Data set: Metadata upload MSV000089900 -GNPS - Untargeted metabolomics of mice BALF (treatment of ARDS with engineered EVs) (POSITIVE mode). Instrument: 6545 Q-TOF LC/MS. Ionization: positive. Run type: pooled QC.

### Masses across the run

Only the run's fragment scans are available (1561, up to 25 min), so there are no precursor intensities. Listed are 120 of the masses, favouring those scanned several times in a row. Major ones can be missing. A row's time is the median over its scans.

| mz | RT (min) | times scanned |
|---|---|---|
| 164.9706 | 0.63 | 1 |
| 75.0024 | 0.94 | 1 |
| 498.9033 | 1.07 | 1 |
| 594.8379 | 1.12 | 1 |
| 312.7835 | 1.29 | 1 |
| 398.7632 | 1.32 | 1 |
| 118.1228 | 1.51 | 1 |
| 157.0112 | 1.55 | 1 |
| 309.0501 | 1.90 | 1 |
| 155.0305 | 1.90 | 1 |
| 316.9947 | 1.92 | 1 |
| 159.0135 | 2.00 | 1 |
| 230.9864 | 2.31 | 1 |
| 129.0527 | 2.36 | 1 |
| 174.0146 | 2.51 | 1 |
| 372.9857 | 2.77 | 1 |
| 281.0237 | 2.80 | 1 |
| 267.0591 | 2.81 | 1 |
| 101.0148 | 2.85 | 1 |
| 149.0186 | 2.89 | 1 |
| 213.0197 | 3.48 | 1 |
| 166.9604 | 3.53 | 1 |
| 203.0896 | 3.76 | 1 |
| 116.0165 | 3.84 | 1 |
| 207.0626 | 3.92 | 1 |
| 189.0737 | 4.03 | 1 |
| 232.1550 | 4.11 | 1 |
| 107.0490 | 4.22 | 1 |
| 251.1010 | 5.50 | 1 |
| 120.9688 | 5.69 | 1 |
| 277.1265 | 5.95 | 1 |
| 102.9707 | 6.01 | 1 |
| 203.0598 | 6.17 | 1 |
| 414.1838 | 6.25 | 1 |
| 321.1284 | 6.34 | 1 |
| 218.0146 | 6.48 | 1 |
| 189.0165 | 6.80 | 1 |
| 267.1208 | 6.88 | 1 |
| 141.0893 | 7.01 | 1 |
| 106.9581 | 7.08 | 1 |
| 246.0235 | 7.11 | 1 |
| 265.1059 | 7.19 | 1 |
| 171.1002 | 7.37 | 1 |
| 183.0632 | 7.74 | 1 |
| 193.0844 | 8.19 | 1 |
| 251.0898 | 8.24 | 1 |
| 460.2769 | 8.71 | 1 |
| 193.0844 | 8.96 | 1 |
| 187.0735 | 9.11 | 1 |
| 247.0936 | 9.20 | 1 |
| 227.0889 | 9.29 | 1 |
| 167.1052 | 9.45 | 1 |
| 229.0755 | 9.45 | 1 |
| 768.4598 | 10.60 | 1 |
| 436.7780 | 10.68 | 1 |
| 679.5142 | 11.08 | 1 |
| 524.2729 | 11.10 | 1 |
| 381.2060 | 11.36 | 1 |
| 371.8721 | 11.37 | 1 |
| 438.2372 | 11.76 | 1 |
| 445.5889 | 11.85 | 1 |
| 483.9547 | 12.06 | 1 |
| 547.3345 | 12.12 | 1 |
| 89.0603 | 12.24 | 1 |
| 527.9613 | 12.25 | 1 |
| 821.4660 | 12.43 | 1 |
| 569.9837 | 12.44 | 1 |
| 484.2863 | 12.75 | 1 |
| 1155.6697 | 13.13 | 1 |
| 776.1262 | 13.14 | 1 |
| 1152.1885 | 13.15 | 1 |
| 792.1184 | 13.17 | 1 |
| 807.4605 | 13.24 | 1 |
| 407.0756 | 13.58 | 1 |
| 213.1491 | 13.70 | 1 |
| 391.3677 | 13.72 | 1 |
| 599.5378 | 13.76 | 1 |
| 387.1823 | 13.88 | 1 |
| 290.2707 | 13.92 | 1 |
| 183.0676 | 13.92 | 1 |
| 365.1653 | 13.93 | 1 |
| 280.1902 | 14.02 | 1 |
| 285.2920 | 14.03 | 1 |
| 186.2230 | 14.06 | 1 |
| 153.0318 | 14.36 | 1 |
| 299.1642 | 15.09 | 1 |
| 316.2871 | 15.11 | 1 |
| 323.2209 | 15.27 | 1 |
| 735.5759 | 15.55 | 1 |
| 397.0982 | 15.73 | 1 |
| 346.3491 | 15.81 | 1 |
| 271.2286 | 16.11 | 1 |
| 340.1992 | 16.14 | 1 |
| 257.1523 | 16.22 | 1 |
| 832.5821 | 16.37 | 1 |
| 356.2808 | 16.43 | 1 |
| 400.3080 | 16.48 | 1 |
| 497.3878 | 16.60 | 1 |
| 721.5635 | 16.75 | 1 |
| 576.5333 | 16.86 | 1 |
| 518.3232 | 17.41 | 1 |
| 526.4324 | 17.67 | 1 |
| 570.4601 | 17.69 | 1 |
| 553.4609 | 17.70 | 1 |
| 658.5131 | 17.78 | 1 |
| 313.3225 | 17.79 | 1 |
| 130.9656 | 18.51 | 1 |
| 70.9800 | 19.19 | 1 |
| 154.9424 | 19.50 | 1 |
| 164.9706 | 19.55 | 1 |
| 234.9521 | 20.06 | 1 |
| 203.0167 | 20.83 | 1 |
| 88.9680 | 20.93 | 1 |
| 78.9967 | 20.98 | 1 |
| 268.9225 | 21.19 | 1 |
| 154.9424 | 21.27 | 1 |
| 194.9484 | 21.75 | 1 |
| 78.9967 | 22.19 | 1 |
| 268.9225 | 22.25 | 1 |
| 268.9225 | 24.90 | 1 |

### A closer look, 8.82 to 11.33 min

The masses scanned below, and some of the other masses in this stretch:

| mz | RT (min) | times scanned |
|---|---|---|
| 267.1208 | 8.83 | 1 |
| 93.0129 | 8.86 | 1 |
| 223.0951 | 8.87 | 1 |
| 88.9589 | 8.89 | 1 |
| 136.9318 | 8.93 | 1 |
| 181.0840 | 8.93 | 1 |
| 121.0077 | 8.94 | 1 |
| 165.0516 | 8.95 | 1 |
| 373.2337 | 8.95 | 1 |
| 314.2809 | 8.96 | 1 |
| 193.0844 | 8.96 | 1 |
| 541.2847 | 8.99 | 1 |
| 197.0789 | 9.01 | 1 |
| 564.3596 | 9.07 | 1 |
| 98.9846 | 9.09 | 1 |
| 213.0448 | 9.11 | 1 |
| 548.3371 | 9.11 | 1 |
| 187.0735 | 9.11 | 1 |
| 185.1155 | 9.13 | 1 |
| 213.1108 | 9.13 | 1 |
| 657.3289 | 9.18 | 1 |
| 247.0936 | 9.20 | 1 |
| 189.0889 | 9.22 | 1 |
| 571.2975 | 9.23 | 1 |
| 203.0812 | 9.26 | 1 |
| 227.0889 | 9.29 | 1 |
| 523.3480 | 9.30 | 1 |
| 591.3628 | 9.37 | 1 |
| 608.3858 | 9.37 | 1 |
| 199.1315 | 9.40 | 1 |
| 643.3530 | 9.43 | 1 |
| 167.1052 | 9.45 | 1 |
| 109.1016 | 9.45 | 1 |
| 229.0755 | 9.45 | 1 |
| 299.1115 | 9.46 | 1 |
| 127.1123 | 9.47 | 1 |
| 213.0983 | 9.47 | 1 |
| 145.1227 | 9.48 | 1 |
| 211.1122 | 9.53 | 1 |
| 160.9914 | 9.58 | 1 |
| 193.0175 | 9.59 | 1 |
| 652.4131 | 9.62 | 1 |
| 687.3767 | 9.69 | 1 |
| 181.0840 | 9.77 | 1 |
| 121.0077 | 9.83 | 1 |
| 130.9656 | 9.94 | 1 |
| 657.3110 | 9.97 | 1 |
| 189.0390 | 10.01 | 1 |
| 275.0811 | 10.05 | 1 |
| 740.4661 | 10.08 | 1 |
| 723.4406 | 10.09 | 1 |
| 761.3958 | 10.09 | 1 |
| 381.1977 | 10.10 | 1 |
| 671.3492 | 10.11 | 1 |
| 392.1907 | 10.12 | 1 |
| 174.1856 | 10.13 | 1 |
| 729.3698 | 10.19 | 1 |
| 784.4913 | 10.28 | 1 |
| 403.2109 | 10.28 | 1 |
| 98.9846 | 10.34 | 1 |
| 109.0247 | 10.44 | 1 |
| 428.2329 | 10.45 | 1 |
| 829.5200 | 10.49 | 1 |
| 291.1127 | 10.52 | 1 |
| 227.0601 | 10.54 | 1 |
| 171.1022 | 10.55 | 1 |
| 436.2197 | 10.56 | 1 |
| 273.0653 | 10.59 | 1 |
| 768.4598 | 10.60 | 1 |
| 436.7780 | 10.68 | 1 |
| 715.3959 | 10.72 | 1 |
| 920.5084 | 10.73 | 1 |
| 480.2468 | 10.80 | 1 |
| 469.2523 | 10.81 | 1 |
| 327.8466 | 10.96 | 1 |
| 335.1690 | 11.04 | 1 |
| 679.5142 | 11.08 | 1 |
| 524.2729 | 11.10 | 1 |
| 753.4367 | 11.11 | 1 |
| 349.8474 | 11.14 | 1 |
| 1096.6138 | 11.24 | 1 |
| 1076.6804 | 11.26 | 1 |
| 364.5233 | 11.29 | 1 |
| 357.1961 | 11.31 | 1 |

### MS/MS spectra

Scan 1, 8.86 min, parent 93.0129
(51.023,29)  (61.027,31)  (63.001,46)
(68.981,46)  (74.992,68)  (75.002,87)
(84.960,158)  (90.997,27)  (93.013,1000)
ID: Reads as inorganic or metal-containing ion. This scan alone may not settle the call. (p = 0.64)

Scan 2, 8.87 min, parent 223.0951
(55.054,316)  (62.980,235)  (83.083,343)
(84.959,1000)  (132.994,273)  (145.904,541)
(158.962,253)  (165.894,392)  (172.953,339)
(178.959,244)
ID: No confident formula. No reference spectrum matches.

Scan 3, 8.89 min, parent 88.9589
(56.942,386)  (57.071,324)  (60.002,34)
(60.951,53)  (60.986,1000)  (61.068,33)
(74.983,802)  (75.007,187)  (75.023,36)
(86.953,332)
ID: Reads as inorganic or metal-containing ion. (p = 0.80)

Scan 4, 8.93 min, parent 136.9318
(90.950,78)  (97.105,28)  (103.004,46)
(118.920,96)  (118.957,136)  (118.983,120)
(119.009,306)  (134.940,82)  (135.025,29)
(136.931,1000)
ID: Reads as inorganic or metal-containing ion. This scan alone may not settle the call. (p = 0.76)

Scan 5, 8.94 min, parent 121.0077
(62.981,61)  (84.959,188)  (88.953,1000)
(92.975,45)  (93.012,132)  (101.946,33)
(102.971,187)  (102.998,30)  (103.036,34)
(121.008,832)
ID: Reads as inorganic or metal-containing ion. (p = 0.80)

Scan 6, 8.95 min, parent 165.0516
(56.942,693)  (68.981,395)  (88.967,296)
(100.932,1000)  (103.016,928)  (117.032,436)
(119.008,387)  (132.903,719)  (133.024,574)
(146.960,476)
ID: Precursor loses CH4O to 133.024. No confident formula. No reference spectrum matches.

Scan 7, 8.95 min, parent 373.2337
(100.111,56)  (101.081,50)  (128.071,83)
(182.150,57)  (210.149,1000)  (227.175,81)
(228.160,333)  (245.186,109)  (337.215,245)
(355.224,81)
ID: Tentatively O=C(O)CCCCC(=O)NCCCCCCNC(=O)CCCCC(=O)O (C18H32N2O6, [M+H]+). (p = 0.66).
Candidates for C18H32N2O6 [M+H]+, with the chance of each: 0.66 O=C(O)CCCCC(=O)NCCCCCCNC(=O)CCCCC(=O)O | 0.04 CC1(C)OC(=O)N(CCCCCCN2C(=O)OC(C)(C)C2(C)O)C1(C)O | 0.30 other
Annotated peaks: 100.111 = C6H14N+ | 128.071 = C6H10NO2+ | 210.149 = C12H20NO2+ (loss of C6H13NO4) | 227.175 = C12H23N2O2+ (loss of C6H10O4) | 228.160 = C12H22NO3+ (loss of C6H11NO3) | 245.186 = C12H25N2O3+ (loss of C6H8O3) | 337.215 = C18H29N2O4+ (loss of 2 H2O) | 355.224 = C18H31N2O5+ (loss of H2O)

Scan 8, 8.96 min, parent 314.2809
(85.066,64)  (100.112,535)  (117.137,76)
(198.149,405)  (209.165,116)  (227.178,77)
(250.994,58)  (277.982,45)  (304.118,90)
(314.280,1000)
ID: Tentative formulas, best first: C17H36N3O2+ 0.39. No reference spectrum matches.

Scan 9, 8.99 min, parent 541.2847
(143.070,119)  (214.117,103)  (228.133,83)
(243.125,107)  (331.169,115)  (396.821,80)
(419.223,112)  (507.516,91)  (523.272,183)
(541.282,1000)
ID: Precursor loses H2O to 523.272. No confident formula. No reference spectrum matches.

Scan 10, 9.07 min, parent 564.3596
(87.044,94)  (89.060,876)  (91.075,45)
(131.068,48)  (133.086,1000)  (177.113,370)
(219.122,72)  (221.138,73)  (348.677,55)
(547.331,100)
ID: Formula C24H50O13, ion [M+NH4]+. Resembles dodecaethylene glycol (OCCOCCOCCOCCOCCOCCOCCOCCOCCOCCOCCOCCO) but not peak for peak; possibly an isomer.
Annotated peaks: 87.044 = C4H7O2+ | 89.060 = C4H9O2+ | 91.075 = C4H11O2+ | 133.086 = C6H13O3+ | 177.113 = C8H17O4+ | 221.138 = C10H21O5+ | 547.331 = C24H51O13+ (loss of NH3)

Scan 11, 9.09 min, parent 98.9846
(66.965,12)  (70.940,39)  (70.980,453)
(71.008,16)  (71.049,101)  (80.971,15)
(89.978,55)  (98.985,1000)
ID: Reads as inorganic or metal-containing ion. (p = 0.80)

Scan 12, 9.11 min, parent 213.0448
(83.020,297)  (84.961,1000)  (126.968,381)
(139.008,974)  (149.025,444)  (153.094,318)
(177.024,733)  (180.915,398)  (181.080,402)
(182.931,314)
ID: Precursor loses 2 H2O to 177.024. No confident formula. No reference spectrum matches.

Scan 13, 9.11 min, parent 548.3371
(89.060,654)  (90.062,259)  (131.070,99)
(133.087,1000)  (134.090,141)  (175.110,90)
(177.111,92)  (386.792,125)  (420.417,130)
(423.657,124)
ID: Tentatively dodecaethylene glycol, OCCOCCOCCOCCOCCOCCOCCOCCOCCOCCOCCOCCO (C24H50O13, [M+H]+). The selected precursor is its M+1 isotope peak. (p = 0.68)

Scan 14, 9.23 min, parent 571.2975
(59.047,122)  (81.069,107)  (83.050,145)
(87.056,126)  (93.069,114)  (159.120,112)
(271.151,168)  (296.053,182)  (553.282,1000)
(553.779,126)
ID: No confident formula. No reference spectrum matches.

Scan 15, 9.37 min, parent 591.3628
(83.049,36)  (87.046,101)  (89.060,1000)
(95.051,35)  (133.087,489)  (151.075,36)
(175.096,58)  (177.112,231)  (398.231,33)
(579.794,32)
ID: [M+H]+ of C26H54O14. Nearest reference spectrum HO-PEG13-OH, C(COCCOCCOCCOCCO)OCCOCCOCCOCCOCCOCCOCCOCCO; the fit is partial, so an isomer is as likely.
Annotated peaks: 89.060 = C4H9O2+ | 133.087 = C6H13O3+ | 177.112 = C8H17O4+

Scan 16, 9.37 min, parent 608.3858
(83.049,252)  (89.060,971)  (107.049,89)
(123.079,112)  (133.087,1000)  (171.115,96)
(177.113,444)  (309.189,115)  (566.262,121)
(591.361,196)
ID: Comes out with scan 15, and together they fit one molecule, C26H54O14, as [M+H]+ there and [M+NH4]+ here. Likely HO-PEG13-OH, OCCOCCOCCOCCOCCOCCOCCOCCOCCOCCOCCOCCOCCO (C26H54O14, [M+NH4]+). (p = 0.85). Likely class: Organooxygen compounds.
Candidates for C26H54O14 [M+NH4]+, with the chance of each: 0.85 HO-PEG13-OH, OCCOCCOCCOCCOCCOCCOCCOCCOCCOCCOCCOCCOCCO | 0.15 other
Annotated peaks: 83.049 = C5H7O+ | 89.060 = C4H9O2+ (*CCOCCO) | 107.049 = C7H7O+ | 133.087 = C6H13O3+ (*CCOCCOCCO) | 177.113 = C8H17O4+ (*CCOCCOCCOCCO) | 309.189 = C14H29O7+ (*CCOCCOCCOCCOCCOCCOCCO) | 591.361 = C26H55O14+ (loss of NH3)

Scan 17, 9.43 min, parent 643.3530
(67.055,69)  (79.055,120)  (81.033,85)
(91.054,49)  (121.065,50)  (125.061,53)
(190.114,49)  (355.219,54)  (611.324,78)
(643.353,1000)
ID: Precursor loses CH4O to 611.324. No confident formula. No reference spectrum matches.

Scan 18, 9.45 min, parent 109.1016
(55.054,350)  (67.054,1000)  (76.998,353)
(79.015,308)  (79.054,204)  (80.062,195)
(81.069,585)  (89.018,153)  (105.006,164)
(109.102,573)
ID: Ion formula C8H13+; adduct and structure open. (p = 0.99).
Annotated peaks: 55.054 = C4H7+ (loss of C4H6) | 67.054 = C5H7+ (loss of C3H6) | 79.054 = C6H7+ (loss of C2H6) | 81.069 = C6H9+ (loss of C2H4) | 109.102 = precursor

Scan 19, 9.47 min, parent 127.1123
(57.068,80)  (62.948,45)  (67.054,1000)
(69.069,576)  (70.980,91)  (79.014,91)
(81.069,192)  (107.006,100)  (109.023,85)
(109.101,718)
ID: Ion formula C8H15O+; adduct and structure open. (p = 1.00).
Candidates, with the chance of each: 0.21 sulcatone, CC(=O)CCC=C(C)C as [M+H]+ | 0.06 3,5-dimethylcyclohexanone, CC1CC(=O)CC(C)C1 as [M+H]+ | 0.05 3,3-dimethylcyclohexan-1-one, CC1(C)CCCC(=O)C1 as [M+H]+ | 0.04 1,2,2-trimethylcyclopentane-1,3-diol, CC1(O)CCC(O)C1(C)C as [M+H-H2O]+ | 0.03 3,4,5-trimethylcyclopentane-1,2-diol, CC1C(C)C(O)C(O)C1C as [M+H-H2O]+ | 0.61 other
Annotated peaks: 67.054 = C5H7+ (loss of C3H8O) | 69.069 = C5H9+ (loss of C3H6O) | 81.069 = C6H9+ (loss of C2H6O) | 109.101 = C8H13+ (loss of H2O)

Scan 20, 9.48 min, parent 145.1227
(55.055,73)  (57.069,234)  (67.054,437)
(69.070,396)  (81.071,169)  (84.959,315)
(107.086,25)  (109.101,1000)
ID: Likely formula C8H16O2 ([M+H]+, ion C8H17O2+). (p = 0.93).
Annotated peaks: 55.055 = C4H7+ (loss of C4H10O2) | 57.069 = C4H9+ (loss of C4H8O2) | 67.054 = C5H7+ | 69.070 = C5H9+ (loss of C3H8O2) | 81.071 = C6H9+ | 109.101 = C8H13+ (loss of 2 H2O)

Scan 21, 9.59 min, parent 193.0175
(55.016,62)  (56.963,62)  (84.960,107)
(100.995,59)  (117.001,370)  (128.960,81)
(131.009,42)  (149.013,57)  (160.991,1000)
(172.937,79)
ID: Precursor loses CH4O to 160.991. Tentative formulas, best first: C6H9O5S+ 0.37. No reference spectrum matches.

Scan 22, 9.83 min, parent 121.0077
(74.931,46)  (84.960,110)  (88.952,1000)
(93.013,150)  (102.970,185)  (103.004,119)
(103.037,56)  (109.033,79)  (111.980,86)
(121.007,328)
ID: Reads as inorganic or metal-containing ion. (p = 0.80)

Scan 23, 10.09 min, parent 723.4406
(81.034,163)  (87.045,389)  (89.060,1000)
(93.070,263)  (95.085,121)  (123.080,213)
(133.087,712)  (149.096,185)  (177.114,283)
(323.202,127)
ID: HO-PEG16-OH, OCCOCCOCCOCCOCCOCCOCCOCCOCCOCCOCCOCCOCCOCCOCCOCCO; C32H66O17, [M+H]+. No standard was run. (p = 1.00).
Candidates for C32H66O17 [M+H]+, with the chance of each: 1.00 HO-PEG16-OH, OCCOCCOCCOCCOCCOCCOCCOCCOCCOCCOCCOCCOCCOCCOCCOCCO | 0.00 other
Annotated peaks: 81.034 = C5H5O+ | 87.045 = C4H7O2+ | 89.060 = C4H9O2+ (*CCOCCO) | 93.070 = C7H9+ | 95.085 = C7H11+ | 123.080 = C8H11O+ | 133.087 = C6H13O3+ (*CCOCCOCCO) | 149.096 = C10H13O+ | 177.114 = C8H17O4+ (*CCOCCOCCOCCO) | 323.202 = C22H27O2+

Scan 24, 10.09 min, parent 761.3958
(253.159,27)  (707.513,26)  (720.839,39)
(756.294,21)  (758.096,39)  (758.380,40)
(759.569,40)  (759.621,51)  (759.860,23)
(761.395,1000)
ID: Comes out with scan 23, and together they fit one molecule, C32H66O17, as [M+H]+ there and [M+K]+ here. So this ion is probably C32H66KO17+.

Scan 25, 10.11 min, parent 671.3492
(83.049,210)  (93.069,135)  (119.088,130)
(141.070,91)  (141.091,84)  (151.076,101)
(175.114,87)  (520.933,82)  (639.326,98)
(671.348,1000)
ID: No confident formula. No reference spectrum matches.

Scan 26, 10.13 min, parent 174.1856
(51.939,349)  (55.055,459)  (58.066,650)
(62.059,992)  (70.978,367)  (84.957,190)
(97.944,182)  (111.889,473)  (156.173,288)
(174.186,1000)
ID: Likely formula C10H23NO ([M+H]+, ion C10H24NO+). (p = 0.94).
Candidates for C10H23NO [M+H]+, with the chance of each: 0.32 2-(dibutylamino)ethanol, CCCCN(CCO)CCCC | 0.04 N-ethyl-N-octylhydroxylamine, CCCCCCCCN(O)CC | 0.64 other
Annotated peaks: 55.055 = C4H7+ | 58.066 = C3H8N+ (loss of C7H16O) | 62.059 = C2H8NO+ (loss of C8H16) | 174.186 = precursor

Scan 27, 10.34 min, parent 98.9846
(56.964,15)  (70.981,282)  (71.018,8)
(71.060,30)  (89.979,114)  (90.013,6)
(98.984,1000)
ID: Reads as inorganic or metal-containing ion. (p = 0.80)

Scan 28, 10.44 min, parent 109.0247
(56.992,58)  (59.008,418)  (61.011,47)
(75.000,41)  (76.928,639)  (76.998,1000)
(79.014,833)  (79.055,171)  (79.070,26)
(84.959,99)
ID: Precursor loses CH2O to 79.014, CH4O to 76.998. No confident formula. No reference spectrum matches.

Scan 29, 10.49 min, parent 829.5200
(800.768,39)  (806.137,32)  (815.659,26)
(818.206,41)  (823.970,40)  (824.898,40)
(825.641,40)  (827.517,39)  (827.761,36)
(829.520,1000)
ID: Tentative composition C36H78NO19+. The selected precursor is its M+1 isotope peak.

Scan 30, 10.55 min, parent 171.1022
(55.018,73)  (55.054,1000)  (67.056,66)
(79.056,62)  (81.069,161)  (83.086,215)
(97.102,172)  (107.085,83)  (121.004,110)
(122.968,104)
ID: Ion formula C9H15O3+; adduct and structure open. (p = 1.00). Likely class: Lactones.
Annotated peaks: 55.018 = C3H3O+ (loss of C6H12O2) | 55.054 = C4H7+ (loss of C5H8O3) | 79.056 = C6H7+ (loss of C3H8O3) | 81.069 = C6H9+ (loss of C3H6O3) | 83.086 = C6H11+ (loss of C3H4O3) | 97.102 = C7H13+ (loss of C2H2O3) | 107.085 = C8H11+ (loss of CH2O2 + H2O)

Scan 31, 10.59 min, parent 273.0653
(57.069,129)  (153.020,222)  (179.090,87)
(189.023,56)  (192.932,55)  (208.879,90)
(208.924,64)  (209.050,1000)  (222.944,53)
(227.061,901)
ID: Precursor loses CH2O2 + H2O to 209.050. Tentative formulas, best first: C8H19O6P2+ 0.30; C9H13N4O4S+ 0.17. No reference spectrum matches.

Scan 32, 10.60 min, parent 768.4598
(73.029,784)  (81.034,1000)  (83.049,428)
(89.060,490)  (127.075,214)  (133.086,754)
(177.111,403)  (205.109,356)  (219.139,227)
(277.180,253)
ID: No confident formula. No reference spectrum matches.

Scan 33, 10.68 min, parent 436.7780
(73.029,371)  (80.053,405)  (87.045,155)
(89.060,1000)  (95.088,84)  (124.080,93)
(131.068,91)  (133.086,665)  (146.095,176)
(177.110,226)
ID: No confident formula. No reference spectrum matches.

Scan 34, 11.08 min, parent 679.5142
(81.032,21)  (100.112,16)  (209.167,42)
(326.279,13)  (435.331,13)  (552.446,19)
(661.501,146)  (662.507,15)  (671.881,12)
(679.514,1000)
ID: Tentative composition C36H67N6O6+. (p = 0.56).
Candidates for C36H66N6O6 [M+H]+, with the chance of each: 0.21 O=C1CCCCC(=O)NCCCCCCNC(=O)CCCCC(=O)NCCCCCCNC(=O)CCCCC(=O)NCCCCCCN1 | 0.09 O=C1CCCCCNC(=O)CCCCCNC(=O)CCCCCNC(=O)CCCCCNC(=O)CCCCCNC(=O)CCCCCN1 | 0.70 other
Annotated peaks: 81.032 = C3H3N3+• | 100.112 = C6H14N+ | 552.446 = C30H58N5O4+ (loss of C6H9NO2) | 661.501 = C36H65N6O5+ (loss of H2O) | 679.514 = precursor

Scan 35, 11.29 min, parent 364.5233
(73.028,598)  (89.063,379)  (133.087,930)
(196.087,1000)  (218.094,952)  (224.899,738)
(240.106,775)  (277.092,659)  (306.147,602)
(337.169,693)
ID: No confident formula. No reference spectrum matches.

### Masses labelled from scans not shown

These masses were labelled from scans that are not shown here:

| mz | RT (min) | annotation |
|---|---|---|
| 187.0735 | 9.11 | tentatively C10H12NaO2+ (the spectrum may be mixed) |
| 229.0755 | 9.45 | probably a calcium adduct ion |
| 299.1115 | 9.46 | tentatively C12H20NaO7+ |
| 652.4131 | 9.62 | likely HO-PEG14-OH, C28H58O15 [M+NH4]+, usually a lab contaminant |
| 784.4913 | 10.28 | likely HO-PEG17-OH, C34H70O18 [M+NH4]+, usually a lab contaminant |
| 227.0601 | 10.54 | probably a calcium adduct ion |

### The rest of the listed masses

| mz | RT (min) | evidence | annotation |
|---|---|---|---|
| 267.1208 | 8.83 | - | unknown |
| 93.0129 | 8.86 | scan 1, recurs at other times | probably an inorganic or metal-containing ion (perhaps background, or a peak's tail) |
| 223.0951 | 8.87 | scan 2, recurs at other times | unknown (perhaps background, or a peak's tail) |
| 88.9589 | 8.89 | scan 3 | probably an inorganic or metal-containing ion |
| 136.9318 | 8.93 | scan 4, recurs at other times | probably an inorganic or metal-containing ion (perhaps background, or a peak's tail) |
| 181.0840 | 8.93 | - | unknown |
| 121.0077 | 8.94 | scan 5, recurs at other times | probably an inorganic or metal-containing ion (perhaps background, or a peak's tail) |
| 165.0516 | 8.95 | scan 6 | unknown |
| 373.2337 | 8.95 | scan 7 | tentatively O=C(O)CCCCC(=O)NCCCCCCNC(=O)CCCCC(=O)O, C18H32N2O6 [M+H]+, usually a lab contaminant |
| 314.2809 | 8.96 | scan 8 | unknown |
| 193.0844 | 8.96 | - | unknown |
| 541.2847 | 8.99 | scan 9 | unknown |
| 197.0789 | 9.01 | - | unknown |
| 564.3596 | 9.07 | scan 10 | tentatively dodecaethylene glycol or an isomer, C24H50O13 [M+NH4]+, usually a lab contaminant |
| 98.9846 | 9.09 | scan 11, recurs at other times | probably an inorganic or metal-containing ion (perhaps background, or a peak's tail) |
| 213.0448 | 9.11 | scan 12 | unknown |
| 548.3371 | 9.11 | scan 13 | perhaps an isotope peak of C24H51O13+ |
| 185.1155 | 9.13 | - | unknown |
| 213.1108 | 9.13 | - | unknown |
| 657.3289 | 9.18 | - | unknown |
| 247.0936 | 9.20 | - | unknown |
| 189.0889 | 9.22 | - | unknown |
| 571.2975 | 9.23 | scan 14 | unknown |
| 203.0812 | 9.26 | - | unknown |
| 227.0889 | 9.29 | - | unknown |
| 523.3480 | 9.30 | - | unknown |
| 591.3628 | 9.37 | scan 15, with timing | probably [M+H]+ of the molecule that gives 608.3858 (likely HO-PEG13-OH), usually a lab contaminant |
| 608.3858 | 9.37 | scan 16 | likely HO-PEG13-OH, C26H54O14 [M+NH4]+, usually a lab contaminant |
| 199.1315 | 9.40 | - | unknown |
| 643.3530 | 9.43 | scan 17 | unknown |
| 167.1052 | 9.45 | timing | probably [M+Na]+ of the molecule that gives 145.1227 (C8H16O2) |
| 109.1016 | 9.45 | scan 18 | C8H13+ |
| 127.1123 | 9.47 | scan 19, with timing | probably [M+H-H2O]+ of the molecule that gives 145.1227 (C8H16O2) |
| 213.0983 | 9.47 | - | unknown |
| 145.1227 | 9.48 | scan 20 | probably C8H16O2 [M+H]+ |
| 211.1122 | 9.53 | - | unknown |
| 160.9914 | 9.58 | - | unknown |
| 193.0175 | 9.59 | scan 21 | unknown |
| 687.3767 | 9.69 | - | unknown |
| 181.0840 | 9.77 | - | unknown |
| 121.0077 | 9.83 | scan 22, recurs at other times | probably an inorganic or metal-containing ion (perhaps background, or a peak's tail) |
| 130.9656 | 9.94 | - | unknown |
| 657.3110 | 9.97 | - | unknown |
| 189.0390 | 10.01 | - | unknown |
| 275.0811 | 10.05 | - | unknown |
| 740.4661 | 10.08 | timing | probably [M+NH4]+ of the molecule that gives 723.4406 (HO-PEG16-OH), usually a lab contaminant |
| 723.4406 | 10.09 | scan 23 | HO-PEG16-OH, C32H66O17 [M+H]+, usually a lab contaminant |
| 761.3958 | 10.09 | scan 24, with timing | probably [M+K]+ of the molecule that gives 723.4406 (HO-PEG16-OH), usually a lab contaminant |
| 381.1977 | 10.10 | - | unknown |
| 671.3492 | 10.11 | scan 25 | unknown |
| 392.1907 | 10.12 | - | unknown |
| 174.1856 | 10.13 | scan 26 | probably C10H23NO [M+H]+ |
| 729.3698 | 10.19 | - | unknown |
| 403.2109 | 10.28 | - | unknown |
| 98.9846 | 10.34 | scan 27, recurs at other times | probably an inorganic or metal-containing ion (perhaps background, or a peak's tail) |
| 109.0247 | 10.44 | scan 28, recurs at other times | unknown (perhaps background, or a peak's tail) |
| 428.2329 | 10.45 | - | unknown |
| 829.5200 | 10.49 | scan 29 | perhaps an isotope peak of C36H78NO19+ |
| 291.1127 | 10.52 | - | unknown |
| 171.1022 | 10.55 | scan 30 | C9H15O3+ |
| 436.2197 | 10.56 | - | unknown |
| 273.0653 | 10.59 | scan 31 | unknown |
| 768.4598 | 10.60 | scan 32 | unknown |
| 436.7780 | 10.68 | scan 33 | unknown |
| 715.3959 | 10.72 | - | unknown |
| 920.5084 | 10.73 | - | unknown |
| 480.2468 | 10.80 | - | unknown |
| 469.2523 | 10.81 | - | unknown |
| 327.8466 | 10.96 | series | probably an ethoxylated polymer, in a series with steps of C2H4O |
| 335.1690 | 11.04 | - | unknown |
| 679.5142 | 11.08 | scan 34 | tentatively C36H67N6O6+ |
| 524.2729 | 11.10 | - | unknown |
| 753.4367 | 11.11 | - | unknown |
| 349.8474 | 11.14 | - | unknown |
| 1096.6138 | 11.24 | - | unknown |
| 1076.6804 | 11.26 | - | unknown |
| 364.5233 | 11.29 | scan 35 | unknown |
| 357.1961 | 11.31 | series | probably an ethoxylated polymer, in a series with steps of C2H4O |

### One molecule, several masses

- At 9.37 min, 2 masses probably come from one molecule, likely HO-PEG13-OH (C26H54O14), usually a lab contaminant: 608.3858 [M+NH4]+ and 591.3628 [M+H]+.
- At 9.48 min, 3 masses probably come from one molecule, C8H16O2: 145.1227 [M+H]+, 167.1052 [M+Na]+ and 127.1123 [M+H-H2O]+.
- At 10.09 min, 3 masses probably come from one molecule, HO-PEG16-OH (C32H66O17), usually a lab contaminant: 723.4406 [M+H]+, 740.4661 [M+NH4]+ and 761.3958 [M+K]+.